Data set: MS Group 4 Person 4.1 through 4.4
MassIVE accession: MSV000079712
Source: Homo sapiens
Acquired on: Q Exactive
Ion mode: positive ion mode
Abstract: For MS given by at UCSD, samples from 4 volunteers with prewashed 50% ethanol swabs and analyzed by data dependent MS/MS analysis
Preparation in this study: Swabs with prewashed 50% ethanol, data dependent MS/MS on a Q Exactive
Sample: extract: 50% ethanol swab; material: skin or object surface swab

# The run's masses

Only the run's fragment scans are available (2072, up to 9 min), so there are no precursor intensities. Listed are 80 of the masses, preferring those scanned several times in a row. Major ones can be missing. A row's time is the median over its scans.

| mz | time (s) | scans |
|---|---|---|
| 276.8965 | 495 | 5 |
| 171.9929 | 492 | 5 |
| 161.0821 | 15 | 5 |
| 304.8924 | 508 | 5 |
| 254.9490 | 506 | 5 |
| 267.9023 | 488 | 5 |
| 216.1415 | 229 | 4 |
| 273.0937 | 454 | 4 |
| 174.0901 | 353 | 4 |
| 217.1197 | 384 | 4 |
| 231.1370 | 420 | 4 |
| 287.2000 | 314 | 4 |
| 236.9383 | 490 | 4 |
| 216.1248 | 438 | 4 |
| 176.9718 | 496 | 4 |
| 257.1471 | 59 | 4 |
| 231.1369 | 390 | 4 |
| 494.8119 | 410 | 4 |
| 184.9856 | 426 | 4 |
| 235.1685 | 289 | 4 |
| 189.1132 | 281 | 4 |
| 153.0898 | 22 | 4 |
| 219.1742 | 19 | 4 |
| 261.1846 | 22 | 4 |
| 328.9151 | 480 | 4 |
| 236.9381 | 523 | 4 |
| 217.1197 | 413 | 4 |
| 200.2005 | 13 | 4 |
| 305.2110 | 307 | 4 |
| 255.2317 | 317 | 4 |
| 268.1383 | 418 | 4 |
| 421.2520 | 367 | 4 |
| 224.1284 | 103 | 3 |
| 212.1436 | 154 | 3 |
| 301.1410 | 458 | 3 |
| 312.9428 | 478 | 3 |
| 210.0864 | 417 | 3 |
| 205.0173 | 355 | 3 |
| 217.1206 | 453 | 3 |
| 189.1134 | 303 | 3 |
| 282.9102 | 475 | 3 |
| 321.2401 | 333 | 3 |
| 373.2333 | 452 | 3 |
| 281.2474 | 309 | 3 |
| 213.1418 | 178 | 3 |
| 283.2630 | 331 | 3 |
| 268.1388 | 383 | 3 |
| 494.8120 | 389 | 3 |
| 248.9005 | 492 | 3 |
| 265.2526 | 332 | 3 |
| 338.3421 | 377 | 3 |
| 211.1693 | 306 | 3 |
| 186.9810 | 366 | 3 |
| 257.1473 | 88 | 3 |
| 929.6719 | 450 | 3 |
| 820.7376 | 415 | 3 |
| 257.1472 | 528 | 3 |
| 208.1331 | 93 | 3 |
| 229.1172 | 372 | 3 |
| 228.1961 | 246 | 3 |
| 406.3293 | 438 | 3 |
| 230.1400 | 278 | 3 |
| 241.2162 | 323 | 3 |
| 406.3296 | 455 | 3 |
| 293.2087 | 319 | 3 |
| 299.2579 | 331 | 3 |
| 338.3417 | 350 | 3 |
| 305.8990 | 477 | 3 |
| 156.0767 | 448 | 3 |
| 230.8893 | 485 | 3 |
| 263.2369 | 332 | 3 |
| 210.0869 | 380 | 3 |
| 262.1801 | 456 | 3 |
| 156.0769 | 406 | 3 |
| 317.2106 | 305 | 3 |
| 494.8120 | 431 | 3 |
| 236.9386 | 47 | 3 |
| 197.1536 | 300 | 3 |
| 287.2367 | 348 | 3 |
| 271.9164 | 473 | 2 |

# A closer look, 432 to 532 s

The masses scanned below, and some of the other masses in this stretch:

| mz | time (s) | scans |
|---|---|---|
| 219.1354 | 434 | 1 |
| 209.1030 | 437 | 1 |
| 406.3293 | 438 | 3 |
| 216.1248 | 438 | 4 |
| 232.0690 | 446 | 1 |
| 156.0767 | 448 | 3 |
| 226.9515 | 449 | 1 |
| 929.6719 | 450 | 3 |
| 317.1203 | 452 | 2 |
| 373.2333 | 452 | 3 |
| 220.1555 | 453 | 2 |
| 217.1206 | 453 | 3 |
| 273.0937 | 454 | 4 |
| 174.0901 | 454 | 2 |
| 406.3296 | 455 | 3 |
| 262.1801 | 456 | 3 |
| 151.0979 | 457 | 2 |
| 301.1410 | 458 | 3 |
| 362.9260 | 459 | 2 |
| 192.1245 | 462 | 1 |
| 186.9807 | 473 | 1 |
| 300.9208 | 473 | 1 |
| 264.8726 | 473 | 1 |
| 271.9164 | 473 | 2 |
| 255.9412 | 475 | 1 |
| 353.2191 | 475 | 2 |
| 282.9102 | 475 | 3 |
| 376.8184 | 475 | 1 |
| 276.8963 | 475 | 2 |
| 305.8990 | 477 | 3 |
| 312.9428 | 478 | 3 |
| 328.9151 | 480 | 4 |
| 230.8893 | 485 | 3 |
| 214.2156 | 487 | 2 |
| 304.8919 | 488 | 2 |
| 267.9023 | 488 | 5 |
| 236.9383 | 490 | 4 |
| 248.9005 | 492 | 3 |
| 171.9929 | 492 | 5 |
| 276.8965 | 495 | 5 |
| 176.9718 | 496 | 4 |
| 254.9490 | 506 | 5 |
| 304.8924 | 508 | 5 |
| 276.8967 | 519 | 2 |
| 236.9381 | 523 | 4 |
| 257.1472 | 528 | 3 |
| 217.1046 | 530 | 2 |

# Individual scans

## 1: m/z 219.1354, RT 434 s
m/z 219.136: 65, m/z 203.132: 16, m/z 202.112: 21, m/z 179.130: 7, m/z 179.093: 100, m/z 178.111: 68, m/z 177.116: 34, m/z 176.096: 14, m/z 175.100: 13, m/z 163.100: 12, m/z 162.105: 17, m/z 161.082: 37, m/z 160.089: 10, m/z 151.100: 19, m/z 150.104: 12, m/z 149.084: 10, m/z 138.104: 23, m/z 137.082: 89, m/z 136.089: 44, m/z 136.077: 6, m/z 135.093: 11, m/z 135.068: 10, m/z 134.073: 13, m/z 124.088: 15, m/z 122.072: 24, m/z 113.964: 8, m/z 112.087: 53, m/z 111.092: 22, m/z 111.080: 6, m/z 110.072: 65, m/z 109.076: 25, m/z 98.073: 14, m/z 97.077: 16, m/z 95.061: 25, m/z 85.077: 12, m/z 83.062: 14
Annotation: Ion formula C10H15N6+; adduct and structure open. This ion alone may not settle the call.

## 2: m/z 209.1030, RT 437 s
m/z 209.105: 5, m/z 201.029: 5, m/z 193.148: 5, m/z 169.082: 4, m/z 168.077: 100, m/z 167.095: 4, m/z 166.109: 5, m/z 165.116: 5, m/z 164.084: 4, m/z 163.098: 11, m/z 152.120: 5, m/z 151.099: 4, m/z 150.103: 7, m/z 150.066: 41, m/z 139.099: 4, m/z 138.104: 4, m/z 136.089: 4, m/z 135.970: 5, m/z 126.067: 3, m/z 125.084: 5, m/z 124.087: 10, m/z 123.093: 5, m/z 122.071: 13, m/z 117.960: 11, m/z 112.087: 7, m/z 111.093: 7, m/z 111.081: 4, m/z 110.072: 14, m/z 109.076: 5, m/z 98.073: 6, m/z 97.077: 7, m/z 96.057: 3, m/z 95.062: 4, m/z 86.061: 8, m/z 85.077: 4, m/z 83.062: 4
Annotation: Ion formula probably C9H13N4O2+. A better scan would help confirm this.
Peak assignments:
m/z 86.061 C4H8NO+
m/z 109.076 C6H9N2+
m/z 110.072 C5H8N3+ loss of C4H5NO2
m/z 112.087 C5H10N3+ loss of C4H3NO2
m/z 122.071 C6H8N3+ loss of C3H5NO2
m/z 124.087 C6H10N3+ loss of C3H3NO2
m/z 150.066 C7H8N3O+ loss of C2H5NO
m/z 150.103 C8H12N3+ loss of CHNO2
m/z 163.098 C8H11N4+ loss of CH2O2
m/z 168.077 C7H10N3O2+ loss of C2H3N
m/z 209.105 C9H13N4O2+ precursor

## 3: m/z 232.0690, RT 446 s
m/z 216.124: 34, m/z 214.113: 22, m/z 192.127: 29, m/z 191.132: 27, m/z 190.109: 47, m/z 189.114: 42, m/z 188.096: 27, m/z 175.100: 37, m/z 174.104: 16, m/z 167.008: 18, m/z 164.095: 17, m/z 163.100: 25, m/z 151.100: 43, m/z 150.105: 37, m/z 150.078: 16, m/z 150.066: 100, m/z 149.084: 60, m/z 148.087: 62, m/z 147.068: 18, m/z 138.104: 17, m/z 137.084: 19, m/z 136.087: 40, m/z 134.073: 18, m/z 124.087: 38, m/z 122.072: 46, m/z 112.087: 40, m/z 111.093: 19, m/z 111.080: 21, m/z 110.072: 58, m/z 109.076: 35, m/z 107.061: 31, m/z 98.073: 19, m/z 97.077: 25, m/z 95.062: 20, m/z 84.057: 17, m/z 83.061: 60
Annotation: Ion formula probably C9H11N3NaO3+. This ion alone may not settle the call.
Peak assignments:
m/z 83.061 C4H7N2+
m/z 97.077 C5H9N2+
m/z 107.061 C6H7N2+
m/z 109.076 C6H9N2+
m/z 110.072 C5H8N3+
m/z 111.080 C7H11O+
m/z 112.087 C5H10N3+
m/z 122.072 C6H8N3+
m/z 124.087 C6H10N3+
m/z 136.087 C7H10N3+ loss of C2HNaO3
m/z 137.084 C8H11NO+•
m/z 147.068 C9H9NO+•
m/z 148.087 C8H10N3+ loss of CHNaO3
m/z 149.084 C9H11NO+•
m/z 150.066 C7H8N3O+ loss of C2H3NaO2

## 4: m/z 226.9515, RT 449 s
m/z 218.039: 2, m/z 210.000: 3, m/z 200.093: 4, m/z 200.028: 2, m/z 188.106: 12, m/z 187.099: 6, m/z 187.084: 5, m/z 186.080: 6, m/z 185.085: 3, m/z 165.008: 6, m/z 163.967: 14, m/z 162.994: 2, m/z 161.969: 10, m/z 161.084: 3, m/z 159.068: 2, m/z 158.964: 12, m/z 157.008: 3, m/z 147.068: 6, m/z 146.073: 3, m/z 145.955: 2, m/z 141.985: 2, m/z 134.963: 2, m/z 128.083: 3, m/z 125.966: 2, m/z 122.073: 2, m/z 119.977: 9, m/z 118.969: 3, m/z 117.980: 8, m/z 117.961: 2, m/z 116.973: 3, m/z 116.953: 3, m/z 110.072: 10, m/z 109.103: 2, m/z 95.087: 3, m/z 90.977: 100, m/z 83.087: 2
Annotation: Reads as salt cluster ion. A better scan would help confirm this.

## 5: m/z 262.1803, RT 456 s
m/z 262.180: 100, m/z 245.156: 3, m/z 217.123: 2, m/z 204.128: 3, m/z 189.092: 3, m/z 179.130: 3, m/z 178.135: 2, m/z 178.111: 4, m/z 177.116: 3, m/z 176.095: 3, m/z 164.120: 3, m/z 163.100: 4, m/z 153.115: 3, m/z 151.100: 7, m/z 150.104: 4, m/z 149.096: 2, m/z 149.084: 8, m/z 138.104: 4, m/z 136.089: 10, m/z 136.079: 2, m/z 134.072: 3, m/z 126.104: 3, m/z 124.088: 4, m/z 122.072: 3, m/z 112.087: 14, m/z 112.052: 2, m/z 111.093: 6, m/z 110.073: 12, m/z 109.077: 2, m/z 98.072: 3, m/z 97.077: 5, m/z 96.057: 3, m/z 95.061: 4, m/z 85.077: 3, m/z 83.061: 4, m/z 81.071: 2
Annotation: Ion formula probably C16H24NO2+.
Peak assignments:
m/z 81.071 C6H9+
m/z 122.072 C8H10O+•
m/z 134.072 C9H10O+•
m/z 136.089 C9H12O+•
m/z 149.084 C9H11NO+•
m/z 149.096 C10H13O+
m/z 150.104 C10H14O+•
m/z 151.100 C9H13NO+•
m/z 163.100 C10H13NO+•
m/z 164.120 C11H16O+•
m/z 177.116 C11H15NO+•
m/z 178.135 C12H18O+•
m/z 179.130 C11H17NO+•
m/z 189.092 C12H13O2+ loss of C4H11N
m/z 217.123 C14H17O2+ loss of C2H7N
m/z 262.180 C16H24NO2+ precursor

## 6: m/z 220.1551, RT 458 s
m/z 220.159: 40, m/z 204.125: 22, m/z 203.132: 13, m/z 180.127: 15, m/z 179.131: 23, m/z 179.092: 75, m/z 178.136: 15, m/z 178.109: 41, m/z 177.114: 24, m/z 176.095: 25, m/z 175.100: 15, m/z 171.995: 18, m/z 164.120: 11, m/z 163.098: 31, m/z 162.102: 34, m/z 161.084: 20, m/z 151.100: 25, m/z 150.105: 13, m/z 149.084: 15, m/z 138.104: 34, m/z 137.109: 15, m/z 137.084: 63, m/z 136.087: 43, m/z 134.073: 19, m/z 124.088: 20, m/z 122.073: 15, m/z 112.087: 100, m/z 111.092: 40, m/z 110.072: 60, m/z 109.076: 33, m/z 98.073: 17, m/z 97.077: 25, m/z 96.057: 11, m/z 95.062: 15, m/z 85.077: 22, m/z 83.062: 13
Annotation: Ion formula probably C11H18N5+.
Peak assignments:
m/z 83.062 C4H7N2+
m/z 85.077 C4H9N2+
m/z 97.077 C5H9N2+
m/z 109.076 C6H9N2+
m/z 110.072 C5H8N3+
m/z 111.092 C6H11N2+
m/z 112.087 C5H10N3+
m/z 136.087 C7H10N3+ loss of C4H8N2
m/z 162.102 C9H12N3+ loss of C2H6N2
m/z 163.098 C8H11N4+ loss of C3H7N
m/z 178.109 C8H12N5+ loss of C3H6
m/z 204.125 C10H14N5+ loss of CH4
m/z 220.159 C11H18N5+ precursor

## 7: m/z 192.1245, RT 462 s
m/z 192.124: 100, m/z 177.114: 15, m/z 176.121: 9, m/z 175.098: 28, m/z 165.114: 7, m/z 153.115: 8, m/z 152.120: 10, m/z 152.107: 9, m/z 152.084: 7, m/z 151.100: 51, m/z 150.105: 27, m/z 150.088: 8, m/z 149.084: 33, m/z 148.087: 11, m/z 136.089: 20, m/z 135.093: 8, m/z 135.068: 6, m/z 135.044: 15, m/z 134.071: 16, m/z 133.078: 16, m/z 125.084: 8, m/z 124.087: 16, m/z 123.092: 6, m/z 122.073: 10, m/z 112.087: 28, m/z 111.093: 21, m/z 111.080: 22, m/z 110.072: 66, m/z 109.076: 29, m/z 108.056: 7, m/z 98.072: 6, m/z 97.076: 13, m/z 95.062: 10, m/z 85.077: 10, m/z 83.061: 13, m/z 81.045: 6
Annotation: Ion formula C9H14N5+; adduct and structure open.

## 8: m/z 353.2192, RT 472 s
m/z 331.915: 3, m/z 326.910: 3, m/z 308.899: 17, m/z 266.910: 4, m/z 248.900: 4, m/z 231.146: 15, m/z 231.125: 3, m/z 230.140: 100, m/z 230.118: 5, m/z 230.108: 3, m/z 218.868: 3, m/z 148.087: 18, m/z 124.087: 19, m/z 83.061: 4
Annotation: Likely magnesium adduct ion: MgC13H35N3O4S+.

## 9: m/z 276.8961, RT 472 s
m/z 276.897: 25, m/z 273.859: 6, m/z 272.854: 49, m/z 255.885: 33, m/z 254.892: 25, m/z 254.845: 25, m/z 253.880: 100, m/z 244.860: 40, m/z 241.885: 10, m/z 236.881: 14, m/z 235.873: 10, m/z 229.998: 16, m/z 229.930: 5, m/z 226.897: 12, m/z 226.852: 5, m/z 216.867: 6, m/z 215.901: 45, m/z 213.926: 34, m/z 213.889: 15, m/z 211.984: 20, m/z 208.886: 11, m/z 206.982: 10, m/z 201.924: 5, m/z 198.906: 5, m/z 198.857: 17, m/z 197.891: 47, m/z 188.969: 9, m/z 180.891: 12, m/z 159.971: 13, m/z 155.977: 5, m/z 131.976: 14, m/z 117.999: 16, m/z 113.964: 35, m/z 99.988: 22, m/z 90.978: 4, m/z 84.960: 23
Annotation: Reads as inorganic or metal-containing ion.

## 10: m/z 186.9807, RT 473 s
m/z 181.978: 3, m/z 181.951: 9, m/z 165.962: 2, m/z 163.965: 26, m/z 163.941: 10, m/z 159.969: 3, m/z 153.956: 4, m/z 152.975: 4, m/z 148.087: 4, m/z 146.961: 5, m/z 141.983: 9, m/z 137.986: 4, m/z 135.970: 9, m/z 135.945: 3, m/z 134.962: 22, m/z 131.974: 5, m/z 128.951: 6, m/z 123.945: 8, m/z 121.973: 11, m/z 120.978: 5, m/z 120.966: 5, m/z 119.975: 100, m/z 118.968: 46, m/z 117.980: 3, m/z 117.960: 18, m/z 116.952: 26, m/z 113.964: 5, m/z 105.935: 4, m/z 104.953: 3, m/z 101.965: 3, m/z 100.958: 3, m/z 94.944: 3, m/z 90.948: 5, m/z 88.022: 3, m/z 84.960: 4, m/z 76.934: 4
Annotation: Reads as inorganic or metal-containing ion.

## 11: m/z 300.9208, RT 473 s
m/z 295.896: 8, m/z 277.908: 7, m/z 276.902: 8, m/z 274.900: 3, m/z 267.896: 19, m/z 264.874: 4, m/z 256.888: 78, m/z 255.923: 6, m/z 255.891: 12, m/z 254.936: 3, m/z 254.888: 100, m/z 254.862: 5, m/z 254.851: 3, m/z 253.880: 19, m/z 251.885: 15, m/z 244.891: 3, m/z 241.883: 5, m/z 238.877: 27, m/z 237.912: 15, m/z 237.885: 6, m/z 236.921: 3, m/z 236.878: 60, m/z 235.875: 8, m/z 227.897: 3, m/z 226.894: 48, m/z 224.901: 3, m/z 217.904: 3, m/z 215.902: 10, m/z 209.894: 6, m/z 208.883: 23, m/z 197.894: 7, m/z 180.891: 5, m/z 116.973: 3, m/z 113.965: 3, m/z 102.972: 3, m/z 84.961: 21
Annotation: Reads as inorganic or metal-containing ion.

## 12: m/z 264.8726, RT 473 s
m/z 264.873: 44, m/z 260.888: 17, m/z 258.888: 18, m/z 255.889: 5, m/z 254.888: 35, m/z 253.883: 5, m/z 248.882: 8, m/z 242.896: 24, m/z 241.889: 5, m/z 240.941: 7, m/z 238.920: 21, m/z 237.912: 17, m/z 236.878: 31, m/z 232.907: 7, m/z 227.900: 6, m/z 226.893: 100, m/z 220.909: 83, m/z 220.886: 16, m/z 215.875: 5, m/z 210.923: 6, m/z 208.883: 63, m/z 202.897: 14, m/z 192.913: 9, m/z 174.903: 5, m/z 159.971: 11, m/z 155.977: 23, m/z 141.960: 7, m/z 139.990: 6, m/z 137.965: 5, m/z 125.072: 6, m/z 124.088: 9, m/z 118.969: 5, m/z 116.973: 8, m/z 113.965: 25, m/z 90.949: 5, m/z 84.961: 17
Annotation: Reads as inorganic or metal-containing ion.

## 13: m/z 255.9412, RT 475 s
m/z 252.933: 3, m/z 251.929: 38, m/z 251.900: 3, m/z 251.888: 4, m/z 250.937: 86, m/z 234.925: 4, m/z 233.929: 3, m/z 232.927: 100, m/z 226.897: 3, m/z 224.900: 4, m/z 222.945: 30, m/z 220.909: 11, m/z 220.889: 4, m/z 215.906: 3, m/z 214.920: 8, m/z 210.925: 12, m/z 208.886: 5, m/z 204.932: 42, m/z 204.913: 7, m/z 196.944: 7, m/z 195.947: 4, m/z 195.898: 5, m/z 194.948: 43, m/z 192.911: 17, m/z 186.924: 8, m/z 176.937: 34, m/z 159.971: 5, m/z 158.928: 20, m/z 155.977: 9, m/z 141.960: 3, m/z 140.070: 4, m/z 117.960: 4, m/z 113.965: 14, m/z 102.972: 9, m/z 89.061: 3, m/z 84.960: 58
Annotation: Reads as inorganic or metal-containing ion.

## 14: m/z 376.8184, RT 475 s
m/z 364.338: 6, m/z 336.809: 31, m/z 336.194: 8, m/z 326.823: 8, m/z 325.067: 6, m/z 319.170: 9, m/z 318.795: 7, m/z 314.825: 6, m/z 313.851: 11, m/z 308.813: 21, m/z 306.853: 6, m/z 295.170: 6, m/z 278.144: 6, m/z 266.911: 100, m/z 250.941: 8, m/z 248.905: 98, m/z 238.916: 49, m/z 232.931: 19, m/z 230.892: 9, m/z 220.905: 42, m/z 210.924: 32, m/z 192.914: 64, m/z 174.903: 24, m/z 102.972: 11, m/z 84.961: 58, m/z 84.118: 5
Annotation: Reads as inorganic or metal-containing ion.

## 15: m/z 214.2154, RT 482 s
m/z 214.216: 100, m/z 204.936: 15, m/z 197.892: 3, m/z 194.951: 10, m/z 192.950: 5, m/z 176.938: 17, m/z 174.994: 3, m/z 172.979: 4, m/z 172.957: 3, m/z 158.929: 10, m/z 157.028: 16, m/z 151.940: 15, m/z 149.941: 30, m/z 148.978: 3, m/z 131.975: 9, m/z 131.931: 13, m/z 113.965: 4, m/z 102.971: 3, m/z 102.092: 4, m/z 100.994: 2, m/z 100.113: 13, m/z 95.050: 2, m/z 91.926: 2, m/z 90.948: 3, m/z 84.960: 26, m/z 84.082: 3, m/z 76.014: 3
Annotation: Low-mass fragments fit 84.082 C5H10N+.

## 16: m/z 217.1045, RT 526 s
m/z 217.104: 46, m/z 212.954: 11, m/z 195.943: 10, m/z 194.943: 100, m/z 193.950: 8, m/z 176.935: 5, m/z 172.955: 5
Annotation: Reads as inorganic or metal-containing ion.

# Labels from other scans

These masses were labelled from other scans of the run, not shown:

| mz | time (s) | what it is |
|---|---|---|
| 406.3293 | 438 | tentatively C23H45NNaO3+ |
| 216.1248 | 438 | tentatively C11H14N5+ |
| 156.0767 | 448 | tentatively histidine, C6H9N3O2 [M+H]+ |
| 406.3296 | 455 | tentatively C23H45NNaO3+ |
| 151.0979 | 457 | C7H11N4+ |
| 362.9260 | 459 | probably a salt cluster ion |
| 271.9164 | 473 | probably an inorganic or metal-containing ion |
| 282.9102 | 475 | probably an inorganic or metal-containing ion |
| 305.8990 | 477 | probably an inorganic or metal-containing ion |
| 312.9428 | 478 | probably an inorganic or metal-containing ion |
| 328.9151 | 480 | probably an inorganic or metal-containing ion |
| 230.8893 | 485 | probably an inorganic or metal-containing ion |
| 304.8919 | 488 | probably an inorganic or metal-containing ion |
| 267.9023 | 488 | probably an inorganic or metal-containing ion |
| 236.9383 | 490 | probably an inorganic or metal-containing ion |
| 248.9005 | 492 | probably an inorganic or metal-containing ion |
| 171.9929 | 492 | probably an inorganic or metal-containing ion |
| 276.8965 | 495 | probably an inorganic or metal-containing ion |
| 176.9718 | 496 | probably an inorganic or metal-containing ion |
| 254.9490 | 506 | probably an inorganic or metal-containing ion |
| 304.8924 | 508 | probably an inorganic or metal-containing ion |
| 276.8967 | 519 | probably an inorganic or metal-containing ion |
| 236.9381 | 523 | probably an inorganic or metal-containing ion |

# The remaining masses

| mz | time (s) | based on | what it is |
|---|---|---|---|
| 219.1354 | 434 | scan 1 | probably C10H15N6+ |
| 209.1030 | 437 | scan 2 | tentatively C9H13N4O2+ |
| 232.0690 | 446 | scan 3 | tentatively C9H11N3NaO3+ |
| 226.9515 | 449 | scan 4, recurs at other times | probably a salt cluster ion (perhaps background, or a peak's tail) |
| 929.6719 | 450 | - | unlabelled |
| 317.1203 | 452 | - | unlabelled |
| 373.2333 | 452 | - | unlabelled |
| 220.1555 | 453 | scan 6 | tentatively C11H18N5+ |
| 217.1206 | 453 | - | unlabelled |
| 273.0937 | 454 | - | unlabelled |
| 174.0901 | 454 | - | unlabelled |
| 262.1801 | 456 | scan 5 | tentatively C16H24NO2+ |
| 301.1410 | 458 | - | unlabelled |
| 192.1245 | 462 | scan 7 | probably C9H14N5+ |
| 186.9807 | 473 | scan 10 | probably an inorganic or metal-containing ion |
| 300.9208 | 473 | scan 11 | probably an inorganic or metal-containing ion |
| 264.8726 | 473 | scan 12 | probably an inorganic or metal-containing ion |
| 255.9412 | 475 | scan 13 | probably an inorganic or metal-containing ion |
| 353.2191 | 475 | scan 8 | probably a magnesium adduct ion |
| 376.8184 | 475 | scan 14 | probably an inorganic or metal-containing ion |
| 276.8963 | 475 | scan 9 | probably an inorganic or metal-containing ion |
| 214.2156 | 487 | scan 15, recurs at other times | unlabelled (perhaps background, or a peak's tail) |
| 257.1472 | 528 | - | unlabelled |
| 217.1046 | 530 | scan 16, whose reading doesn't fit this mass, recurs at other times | unlabelled (perhaps background, or a peak's tail) |